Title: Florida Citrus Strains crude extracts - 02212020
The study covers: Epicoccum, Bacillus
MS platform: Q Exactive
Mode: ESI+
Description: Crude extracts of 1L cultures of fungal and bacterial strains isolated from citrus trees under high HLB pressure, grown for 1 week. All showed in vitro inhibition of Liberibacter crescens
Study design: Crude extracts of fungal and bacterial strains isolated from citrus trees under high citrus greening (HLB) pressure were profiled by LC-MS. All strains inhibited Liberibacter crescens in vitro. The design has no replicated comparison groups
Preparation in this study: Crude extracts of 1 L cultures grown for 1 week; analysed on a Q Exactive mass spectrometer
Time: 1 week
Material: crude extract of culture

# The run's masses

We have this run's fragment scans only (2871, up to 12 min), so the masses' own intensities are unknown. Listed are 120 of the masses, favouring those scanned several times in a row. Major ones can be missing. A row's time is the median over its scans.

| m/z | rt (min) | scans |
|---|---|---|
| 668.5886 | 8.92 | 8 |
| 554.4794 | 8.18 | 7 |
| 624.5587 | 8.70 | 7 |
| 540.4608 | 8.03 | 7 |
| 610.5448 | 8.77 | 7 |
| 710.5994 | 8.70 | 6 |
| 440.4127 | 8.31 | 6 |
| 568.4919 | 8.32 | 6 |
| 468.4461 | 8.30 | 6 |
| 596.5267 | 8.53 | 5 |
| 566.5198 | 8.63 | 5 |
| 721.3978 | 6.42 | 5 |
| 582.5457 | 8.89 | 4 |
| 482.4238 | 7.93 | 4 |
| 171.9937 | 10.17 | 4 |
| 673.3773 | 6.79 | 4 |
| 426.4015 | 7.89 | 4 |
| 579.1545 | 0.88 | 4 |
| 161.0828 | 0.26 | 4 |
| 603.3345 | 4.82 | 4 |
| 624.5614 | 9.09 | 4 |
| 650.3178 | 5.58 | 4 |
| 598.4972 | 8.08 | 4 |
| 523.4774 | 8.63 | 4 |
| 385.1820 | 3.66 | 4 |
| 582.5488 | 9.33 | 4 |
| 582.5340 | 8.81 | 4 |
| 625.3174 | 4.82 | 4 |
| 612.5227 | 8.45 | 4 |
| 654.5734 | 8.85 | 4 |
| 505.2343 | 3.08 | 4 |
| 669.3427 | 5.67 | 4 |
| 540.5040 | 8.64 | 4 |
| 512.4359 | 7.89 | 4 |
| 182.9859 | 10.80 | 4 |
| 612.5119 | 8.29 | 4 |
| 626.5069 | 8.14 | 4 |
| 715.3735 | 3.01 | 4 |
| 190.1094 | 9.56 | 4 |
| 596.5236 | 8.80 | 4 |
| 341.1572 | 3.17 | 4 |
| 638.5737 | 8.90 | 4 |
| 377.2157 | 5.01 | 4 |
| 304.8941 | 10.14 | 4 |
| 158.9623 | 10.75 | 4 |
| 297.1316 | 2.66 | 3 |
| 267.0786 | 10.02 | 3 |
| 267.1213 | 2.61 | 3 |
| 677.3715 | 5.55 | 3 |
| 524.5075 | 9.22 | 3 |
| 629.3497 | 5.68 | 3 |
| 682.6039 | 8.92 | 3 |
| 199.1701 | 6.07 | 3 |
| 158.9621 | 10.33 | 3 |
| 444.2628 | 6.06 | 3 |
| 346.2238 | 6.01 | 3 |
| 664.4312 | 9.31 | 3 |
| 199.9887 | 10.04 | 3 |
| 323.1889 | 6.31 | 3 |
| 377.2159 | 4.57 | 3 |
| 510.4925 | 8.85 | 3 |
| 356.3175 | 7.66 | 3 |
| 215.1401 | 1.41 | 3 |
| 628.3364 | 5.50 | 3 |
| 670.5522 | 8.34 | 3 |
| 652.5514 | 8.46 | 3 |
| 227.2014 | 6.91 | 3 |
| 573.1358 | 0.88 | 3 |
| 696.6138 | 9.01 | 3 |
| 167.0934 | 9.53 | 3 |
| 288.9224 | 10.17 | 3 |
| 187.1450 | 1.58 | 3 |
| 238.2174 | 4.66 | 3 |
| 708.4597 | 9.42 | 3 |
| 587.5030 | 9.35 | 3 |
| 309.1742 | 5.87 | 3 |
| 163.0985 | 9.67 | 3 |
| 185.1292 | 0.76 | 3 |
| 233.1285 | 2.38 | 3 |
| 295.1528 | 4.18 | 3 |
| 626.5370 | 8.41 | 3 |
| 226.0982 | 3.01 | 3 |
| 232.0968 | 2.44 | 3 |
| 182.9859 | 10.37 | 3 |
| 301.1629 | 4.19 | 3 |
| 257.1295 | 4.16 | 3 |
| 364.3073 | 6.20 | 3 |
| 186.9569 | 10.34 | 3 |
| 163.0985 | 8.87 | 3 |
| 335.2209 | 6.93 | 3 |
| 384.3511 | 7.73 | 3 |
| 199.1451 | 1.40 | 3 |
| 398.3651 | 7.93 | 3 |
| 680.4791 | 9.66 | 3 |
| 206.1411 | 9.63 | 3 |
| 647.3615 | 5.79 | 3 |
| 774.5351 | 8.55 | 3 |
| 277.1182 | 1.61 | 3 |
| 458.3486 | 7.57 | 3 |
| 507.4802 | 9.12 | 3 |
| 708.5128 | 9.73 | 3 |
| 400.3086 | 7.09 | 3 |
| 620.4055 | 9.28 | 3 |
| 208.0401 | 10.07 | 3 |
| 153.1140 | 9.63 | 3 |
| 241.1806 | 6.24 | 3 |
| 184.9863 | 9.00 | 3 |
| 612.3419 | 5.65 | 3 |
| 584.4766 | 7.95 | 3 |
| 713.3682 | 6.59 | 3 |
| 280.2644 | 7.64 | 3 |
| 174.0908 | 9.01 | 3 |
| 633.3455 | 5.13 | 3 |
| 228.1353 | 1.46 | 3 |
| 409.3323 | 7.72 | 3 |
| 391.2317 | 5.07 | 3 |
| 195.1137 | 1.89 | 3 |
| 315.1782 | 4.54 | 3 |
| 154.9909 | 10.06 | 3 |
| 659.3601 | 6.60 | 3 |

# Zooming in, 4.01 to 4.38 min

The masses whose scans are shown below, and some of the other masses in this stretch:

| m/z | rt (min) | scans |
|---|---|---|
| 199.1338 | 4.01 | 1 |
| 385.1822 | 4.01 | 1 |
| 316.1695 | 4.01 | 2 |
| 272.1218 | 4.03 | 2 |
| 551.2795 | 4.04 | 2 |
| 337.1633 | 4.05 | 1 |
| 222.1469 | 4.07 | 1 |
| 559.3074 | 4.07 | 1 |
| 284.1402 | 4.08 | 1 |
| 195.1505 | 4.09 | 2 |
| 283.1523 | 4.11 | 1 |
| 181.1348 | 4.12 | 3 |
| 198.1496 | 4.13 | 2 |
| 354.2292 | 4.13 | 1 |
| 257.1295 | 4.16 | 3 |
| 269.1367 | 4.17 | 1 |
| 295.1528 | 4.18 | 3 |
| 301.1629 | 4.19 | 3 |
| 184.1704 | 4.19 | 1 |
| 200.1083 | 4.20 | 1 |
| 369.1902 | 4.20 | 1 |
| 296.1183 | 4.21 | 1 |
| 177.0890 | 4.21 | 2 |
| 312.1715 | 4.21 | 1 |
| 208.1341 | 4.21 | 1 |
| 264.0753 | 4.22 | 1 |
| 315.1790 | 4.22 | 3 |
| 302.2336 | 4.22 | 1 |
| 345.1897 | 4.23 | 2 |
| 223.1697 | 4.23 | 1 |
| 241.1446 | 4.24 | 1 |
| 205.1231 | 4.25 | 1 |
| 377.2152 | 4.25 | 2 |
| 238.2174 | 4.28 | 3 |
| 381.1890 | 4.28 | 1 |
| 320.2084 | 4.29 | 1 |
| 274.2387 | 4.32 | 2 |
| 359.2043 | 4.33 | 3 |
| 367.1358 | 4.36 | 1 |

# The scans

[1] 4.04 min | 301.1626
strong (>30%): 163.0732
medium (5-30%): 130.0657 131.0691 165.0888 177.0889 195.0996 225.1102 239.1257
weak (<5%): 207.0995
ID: Ion C11H21N6O4+, likely [M+H]+ of C11H20N6O4; structure open.
Chance of each structure:
- COCNc1nc(N(CO)COC)nc(N(CO)COC)n1 as [M+H-H2O]+, p=18%
- COCNc1nc(NC(C)=O)nc(N(COC)COC)n1 as [M+H]+, p=7%
- COCN(CO)c1nc(NCO)nc(N(COC)COC)n1 as [M+H-H2O]+, p=6%
- COCNc1nc(N(C)COC)nc(N(C=O)COC)n1 as [M+H]+, p=4%
- not listed, p=65%
Annotated peaks:
- 163.0732: C6H7N6+
- 165.0888: C6H9N6+
- 195.0996: C7H11N6O+
- 225.1102: C8H13N6O2+ (C3H8O2 lost)
- 239.1257: C9H15N6O2+ (C2H6O2 lost)

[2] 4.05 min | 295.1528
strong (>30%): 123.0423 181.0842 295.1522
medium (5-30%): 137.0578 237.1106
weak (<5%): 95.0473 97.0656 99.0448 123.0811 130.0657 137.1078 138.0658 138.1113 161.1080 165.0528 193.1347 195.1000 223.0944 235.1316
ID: Tentative composition C14H24NaO5+.
Annotated peaks:
- 123.0423: C5H8NaO2+
- 123.0811: C8H11O+
- 137.0578: C6H10NaO2+
- 181.0842: C8H14NaO3+
- 195.1000: C9H16NaO3+
- 237.1106: C11H18NaO4+ (C3H6O lost)
- 295.1522: C14H24NaO5+ precursor

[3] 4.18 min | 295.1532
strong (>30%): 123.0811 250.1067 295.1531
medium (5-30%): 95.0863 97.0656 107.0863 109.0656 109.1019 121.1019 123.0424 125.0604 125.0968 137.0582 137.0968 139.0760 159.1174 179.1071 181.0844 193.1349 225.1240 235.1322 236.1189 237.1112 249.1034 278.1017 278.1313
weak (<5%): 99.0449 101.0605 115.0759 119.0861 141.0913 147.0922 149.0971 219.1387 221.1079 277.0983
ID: Tentative composition C14H24NaO5+. A better scan would help confirm this.
Annotated peaks:
- 95.0863: C7H11+
- 97.0656: C6H9O+
- 99.0449: C5H7O2+
- 101.0605: C5H9O2+
- 107.0863: C8H11+
- 109.0656: C7H9O+
- 109.1019: C8H13+
- 115.0759: C6H11O2+
- 119.0861: C9H11+
- 121.1019: C9H13+
- 123.0424: C5H8NaO2+
- 123.0811: C8H11O+
- 125.0604: C7H9O2+
- 125.0968: C8H13O+
- 137.0582: C6H10NaO2+
- 137.0968: C9H13O+
- 139.0760: C8H11O2+
- 141.0913: C8H13O2+
- 149.0971: C10H13O+
- 159.1174: C12H15+
- 179.1071: C11H15O2+
- 181.0844: C8H14NaO3+
- 219.1387: C14H19O2+
- 235.1322: C12H20NaO3+ (C2H4O2 lost)
- 237.1112: C11H18NaO4+ (C3H6O lost)
- 295.1531: C14H24NaO5+ precursor

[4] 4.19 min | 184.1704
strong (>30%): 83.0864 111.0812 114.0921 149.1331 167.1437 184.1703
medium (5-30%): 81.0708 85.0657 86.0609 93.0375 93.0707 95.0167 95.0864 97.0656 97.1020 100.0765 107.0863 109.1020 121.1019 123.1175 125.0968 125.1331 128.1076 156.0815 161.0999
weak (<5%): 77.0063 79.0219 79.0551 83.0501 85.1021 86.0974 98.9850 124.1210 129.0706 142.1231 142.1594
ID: Composition C11H22NO+; not identified further.
Chance of each structure for C11H23NO2 [M+H-H2O]+:
- 3-hydroxyundecanamide, CCCCCCCCC(O)CC(N)=O, p=5%
- not listed, p=95%
Annotated peaks:
- 81.0708: C6H9+
- 83.0864: C6H11+
- 85.0657: C5H9O+ (C6H13N lost)
- 85.1021: C6H13+ (C5H9NO lost)
- 86.0609: C4H8NO+ (C7H14 lost)
- 86.0974: C5H12N+ (C6H10O lost)
- 93.0707: C7H9+
- 95.0864: C7H11+ (C4H11NO lost)
- 97.0656: C6H9O+ (C5H13N lost)
- 97.1020: C7H13+ (C4H9NO lost)
- 100.0765: C5H10NO+ (C6H12 lost)
- 107.0863: C8H11+
- 109.1020: C8H13+ (C3H9NO lost)
- 111.0812: C7H11O+ (C4H11N lost)
- 114.0921: C6H12NO+ (C5H10 lost)
- 121.1019: C9H13+
- 123.1175: C9H15+ (C2H7NO lost)
- 125.0968: C8H13O+ (C3H9N lost)
- 125.1331: C9H17+ (C2H5NO lost)
- 128.1076: C7H14NO+ (C4H8 lost)
- 142.1594: C9H20N+ (C2H2O lost)
- 149.1331: C11H17+ (H2O + NH3 lost)
- 167.1437: C11H19O+ (NH3 lost)
- 184.1703: C11H22NO+ precursor

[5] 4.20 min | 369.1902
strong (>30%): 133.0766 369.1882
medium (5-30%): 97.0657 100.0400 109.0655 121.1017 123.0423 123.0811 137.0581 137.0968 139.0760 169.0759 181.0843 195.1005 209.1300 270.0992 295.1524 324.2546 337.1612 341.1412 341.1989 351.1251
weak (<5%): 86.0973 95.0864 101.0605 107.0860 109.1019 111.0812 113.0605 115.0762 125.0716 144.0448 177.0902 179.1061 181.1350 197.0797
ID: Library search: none. Formula candidates: C15H25N6O5+, score 0.29. Small ions: 137.0968 C9H13O+, 133.0766 C8H9N2+, 125.0716 C6H9N2O+, 123.0811 C8H11O+, 121.1017 C9H13+, 115.0762 C6H11O2+, 113.0605 C6H9O2+, 111.0812 C7H11O+, 109.1019 C8H13+, 109.0655 C7H9O+, 107.0860 C8H11+, 101.0605 C5H9O2+, 100.0400 C4H6NO2+, 97.0657 C6H9O+, 95.0864 C7H11+, 86.0973 C5H12N+.

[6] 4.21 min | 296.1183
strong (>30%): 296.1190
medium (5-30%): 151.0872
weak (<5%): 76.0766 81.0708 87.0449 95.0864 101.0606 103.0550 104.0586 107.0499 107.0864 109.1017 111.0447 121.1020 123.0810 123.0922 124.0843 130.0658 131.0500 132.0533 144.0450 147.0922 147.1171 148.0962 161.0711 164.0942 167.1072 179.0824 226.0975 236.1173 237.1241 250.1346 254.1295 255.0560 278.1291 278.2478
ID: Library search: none. Formula: undetermined. Small ions: 164.0942 C7H10N5+, 151.0872 C8H11N2O+, 147.0922 C9H11N2+, 130.0658 C9H8N+, 123.0922 C7H11N2+, 123.0810 C8H11O+, 121.1020 C9H13+, 111.0447 C6H7O2+, 109.1017 C8H13+, 107.0864 C8H11+, 107.0499 C7H7O+, 103.0550 C8H7+, 101.0606 C5H9O2+, 95.0864 C7H11+, 87.0449 C4H7O2+, 81.0708 C6H9+, 76.0766 C3H10NO+.

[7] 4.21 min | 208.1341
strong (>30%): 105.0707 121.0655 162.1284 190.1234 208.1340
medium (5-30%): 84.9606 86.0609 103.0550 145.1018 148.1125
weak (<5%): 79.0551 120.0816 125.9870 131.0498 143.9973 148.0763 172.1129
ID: Composition C12H18NO2+; not identified further.
Annotated peaks:
- 86.0609: C4H8NO+
- 103.0550: C8H7+
- 105.0707: C8H9+
- 120.0816: C8H10N+ (C4H8O2 lost)
- 121.0655: C8H9O+ (C4H9NO lost)
- 145.1018: C11H13+ (CH5NO2 lost)
- 148.0763: C9H10NO+ (C3H8O lost)
- 148.1125: C10H14N+ (C2H4O2 lost)
- 162.1284: C11H16N+ (CH2O2 lost)
- 190.1234: C12H16NO+ (H2O lost)
- 208.1340: C12H18NO2+ precursor

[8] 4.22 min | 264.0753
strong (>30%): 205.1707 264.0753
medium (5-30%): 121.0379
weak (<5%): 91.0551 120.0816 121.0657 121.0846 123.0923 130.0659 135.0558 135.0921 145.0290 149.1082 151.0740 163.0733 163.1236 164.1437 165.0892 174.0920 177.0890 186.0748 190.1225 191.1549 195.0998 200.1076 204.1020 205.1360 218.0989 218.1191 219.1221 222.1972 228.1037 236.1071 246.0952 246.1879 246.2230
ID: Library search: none. Formula: undetermined. Small ions: 123.0923 C7H11N2+, 121.0657 C8H9O+.

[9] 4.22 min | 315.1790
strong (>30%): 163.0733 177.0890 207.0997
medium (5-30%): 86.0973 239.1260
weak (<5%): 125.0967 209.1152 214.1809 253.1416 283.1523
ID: Tentative composition C12H23N6O4+. This ion alone may not settle the call.

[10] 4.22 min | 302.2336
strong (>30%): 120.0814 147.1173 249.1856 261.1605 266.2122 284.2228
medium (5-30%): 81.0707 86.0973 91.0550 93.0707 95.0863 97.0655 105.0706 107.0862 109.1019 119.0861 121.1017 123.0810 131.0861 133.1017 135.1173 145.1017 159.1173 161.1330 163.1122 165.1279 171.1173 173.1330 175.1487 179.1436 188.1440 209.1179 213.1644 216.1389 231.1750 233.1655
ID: Tentative composition C16H32NO4+.
Annotated peaks:
- 81.0707: C6H9+
- 86.0973: C5H12N+
- 91.0550: C7H7+
- 93.0707: C7H9+
- 95.0863: C7H11+
- 97.0655: C6H9O+
- 105.0706: C8H9+
- 107.0862: C8H11+
- 109.1019: C8H13+
- 119.0861: C9H11+
- 120.0814: C8H10N+
- 121.1017: C9H13+
- 123.0810: C8H11O+
- 131.0861: C10H11+
- 133.1017: C10H13+
- 135.1173: C10H15+
- 145.1017: C11H13+
- 147.1173: C11H15+
- 159.1173: C12H15+
- 161.1330: C12H17+
- 163.1122: C11H15O+
- 165.1279: C11H17O+
- 171.1173: C13H15+
- 173.1330: C13H17+
- 175.1487: C13H19+
- 188.1440: C13H18N+
- 213.1644: C16H21+
- 231.1750: C16H23O+
- 249.1856: C16H25O2+ (2 H2O + NH3 lost)
- 266.2122: C16H28NO2+ (2 H2O lost)
- 284.2228: C16H30NO3+ (H2O lost)

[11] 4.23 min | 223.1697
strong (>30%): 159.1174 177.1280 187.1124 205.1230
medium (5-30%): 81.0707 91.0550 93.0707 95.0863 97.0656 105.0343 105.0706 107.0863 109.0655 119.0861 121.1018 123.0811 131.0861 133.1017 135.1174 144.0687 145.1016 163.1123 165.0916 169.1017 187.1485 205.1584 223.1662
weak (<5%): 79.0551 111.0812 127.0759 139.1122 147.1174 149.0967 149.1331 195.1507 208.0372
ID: Composition C14H23O2+; not identified further.
Annotated peaks:
- 81.0707: C6H9+
- 91.0550: C7H7+
- 93.0707: C7H9+
- 95.0863: C7H11+
- 97.0656: C6H9O+
- 105.0343: C7H5O+
- 105.0706: C8H9+
- 107.0863: C8H11+
- 109.0655: C7H9O+
- 119.0861: C9H11+
- 121.1018: C9H13+
- 123.0811: C8H11O+
- 133.1017: C10H13+ (C4H10O2 lost)
- 135.1174: C10H15+ (C4H8O2 lost)
- 139.1122: C9H15O+ (C5H8O lost)
- 145.1016: C11H13+
- 159.1174: C12H15+
- 163.1123: C11H15O+ (C3H8O lost)
- 165.0916: C10H13O2+ (C4H10 lost)
- 177.1280: C12H17O+ (C2H6O lost)
- 187.1485: C14H19+ (2 H2O lost)

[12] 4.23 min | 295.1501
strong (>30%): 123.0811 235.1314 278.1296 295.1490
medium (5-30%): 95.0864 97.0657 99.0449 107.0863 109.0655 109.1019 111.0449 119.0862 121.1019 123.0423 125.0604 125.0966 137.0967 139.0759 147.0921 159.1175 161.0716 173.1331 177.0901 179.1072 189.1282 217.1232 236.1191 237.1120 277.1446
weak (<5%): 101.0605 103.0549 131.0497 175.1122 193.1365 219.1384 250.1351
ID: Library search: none. Formula: undetermined. Small ions: 159.1175 C12H15+, 125.0966 C8H13O+, 121.1019 C9H13+, 111.0449 C6H7O2+, 109.1019 C8H13+, 109.0655 C7H9O+, 107.0863 C8H11+, 101.0605 C5H9O2+, 99.0449 C5H7O2+, 97.0657 C6H9O+, 95.0864 C7H11+.

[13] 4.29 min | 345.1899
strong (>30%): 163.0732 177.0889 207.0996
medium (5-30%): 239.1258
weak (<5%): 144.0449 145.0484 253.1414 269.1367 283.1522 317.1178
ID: Tentative composition C13H25N6O5+. This ion alone may not settle the call.
Annotated peaks:
- 144.0449: C9H6NO+
- 163.0732: C6H7N6+
- 177.0889: C7H9N6+
- 239.1258: C9H15N6O2+

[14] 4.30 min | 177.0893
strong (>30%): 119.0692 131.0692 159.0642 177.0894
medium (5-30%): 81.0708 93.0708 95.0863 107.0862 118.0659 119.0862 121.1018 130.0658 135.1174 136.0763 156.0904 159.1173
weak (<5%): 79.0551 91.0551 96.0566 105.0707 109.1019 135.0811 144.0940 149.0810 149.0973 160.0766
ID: Composition C7H9N6+; not identified further. Possibly formed in the source. Some main peaks are unassigned, so the spectrum may be mixed.

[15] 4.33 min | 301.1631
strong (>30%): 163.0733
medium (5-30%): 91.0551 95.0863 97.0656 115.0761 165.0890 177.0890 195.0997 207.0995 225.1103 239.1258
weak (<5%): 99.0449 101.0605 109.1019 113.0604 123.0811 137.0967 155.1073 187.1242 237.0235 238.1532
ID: Ion C11H21N6O4+, likely [M+H]+ of C11H20N6O4; structure open.
Chance of each structure:
- COCNc1nc(N(CO)COC)nc(N(CO)COC)n1 as [M+H-H2O]+, p=18%
- COCNc1nc(NC(C)=O)nc(N(COC)COC)n1 as [M+H]+, p=7%
- COCN(CO)c1nc(NCO)nc(N(COC)COC)n1 as [M+H-H2O]+, p=6%
- COCNc1nc(N(C)COC)nc(N(C=O)COC)n1 as [M+H]+, p=4%
- not listed, p=65%
Annotated peaks:
- 91.0551: C7H7+
- 95.0863: C7H11+
- 97.0656: C6H9O+
- 115.0761: C6H11O2+
- 163.0733: C6H7N6+
- 165.0890: C6H9N6+
- 195.0997: C7H11N6O+
- 207.0995: C8H11N6O+
- 225.1103: C8H13N6O2+ (C3H8O2 lost)
- 239.1258: C9H15N6O2+ (C2H6O2 lost)

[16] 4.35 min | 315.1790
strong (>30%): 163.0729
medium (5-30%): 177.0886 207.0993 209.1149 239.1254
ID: Tentative composition C12H23N6O4+. This ion alone may not settle the call.
Annotated peaks:
- 177.0886: C6H13N2O4+
- 209.1149: C8H13N6O+
- 239.1254: C9H15N6O2+ (C3H8O2 lost)

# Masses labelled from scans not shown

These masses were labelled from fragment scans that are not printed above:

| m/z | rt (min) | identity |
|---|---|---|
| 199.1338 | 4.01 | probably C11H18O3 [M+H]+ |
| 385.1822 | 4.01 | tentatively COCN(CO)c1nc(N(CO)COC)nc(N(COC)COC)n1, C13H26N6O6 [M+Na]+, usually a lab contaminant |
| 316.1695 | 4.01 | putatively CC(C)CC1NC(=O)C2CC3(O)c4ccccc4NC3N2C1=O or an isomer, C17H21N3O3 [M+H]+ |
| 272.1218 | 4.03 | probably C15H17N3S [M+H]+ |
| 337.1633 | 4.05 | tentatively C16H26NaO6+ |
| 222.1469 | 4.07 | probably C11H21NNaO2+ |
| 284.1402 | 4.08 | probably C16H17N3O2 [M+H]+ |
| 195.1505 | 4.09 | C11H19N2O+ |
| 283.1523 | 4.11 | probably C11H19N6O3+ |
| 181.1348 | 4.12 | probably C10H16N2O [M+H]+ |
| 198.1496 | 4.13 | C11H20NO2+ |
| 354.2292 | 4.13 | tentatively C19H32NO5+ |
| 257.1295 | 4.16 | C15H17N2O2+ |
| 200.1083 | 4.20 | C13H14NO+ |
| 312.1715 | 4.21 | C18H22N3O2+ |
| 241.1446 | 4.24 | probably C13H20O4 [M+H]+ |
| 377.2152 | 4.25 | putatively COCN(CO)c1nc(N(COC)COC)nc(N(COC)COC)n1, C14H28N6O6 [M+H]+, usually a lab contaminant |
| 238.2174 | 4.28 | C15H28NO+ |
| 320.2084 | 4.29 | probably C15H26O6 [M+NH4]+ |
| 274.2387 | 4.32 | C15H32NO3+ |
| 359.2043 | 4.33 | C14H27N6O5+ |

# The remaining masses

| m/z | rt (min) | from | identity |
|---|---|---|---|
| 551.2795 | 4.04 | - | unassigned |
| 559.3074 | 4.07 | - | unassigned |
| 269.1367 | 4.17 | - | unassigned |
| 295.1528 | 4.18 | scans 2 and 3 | tentatively C14H24NaO5+ |
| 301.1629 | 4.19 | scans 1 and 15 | probably C11H20N6O4 [M+H]+ |
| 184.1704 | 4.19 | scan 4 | C11H22NO+ |
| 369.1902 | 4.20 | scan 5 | unassigned |
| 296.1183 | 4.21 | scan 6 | unassigned |
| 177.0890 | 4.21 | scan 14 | probably C7H9N6+ (the spectrum may be mixed) |
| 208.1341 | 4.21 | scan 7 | C12H18NO2+ |
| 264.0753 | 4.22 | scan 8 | unassigned |
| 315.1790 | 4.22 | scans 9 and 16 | tentatively C12H23N6O4+ |
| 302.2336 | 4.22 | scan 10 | tentatively C16H32NO4+ |
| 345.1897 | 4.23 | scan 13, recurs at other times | tentatively C13H25N6O5+ (perhaps background, or a peak's tail) |
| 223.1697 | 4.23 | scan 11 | C14H23O2+ |
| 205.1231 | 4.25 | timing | probably [M+H-2H2O]+ of the molecule that gives 241.1446 (C13H20O4) |
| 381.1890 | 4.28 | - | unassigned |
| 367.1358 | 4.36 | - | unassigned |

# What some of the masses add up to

- At 4.24 min, 2 masses probably come from one molecule, C13H20O4: 241.1446 [M+H]+ and 205.1231 [M+H-2H2O]+.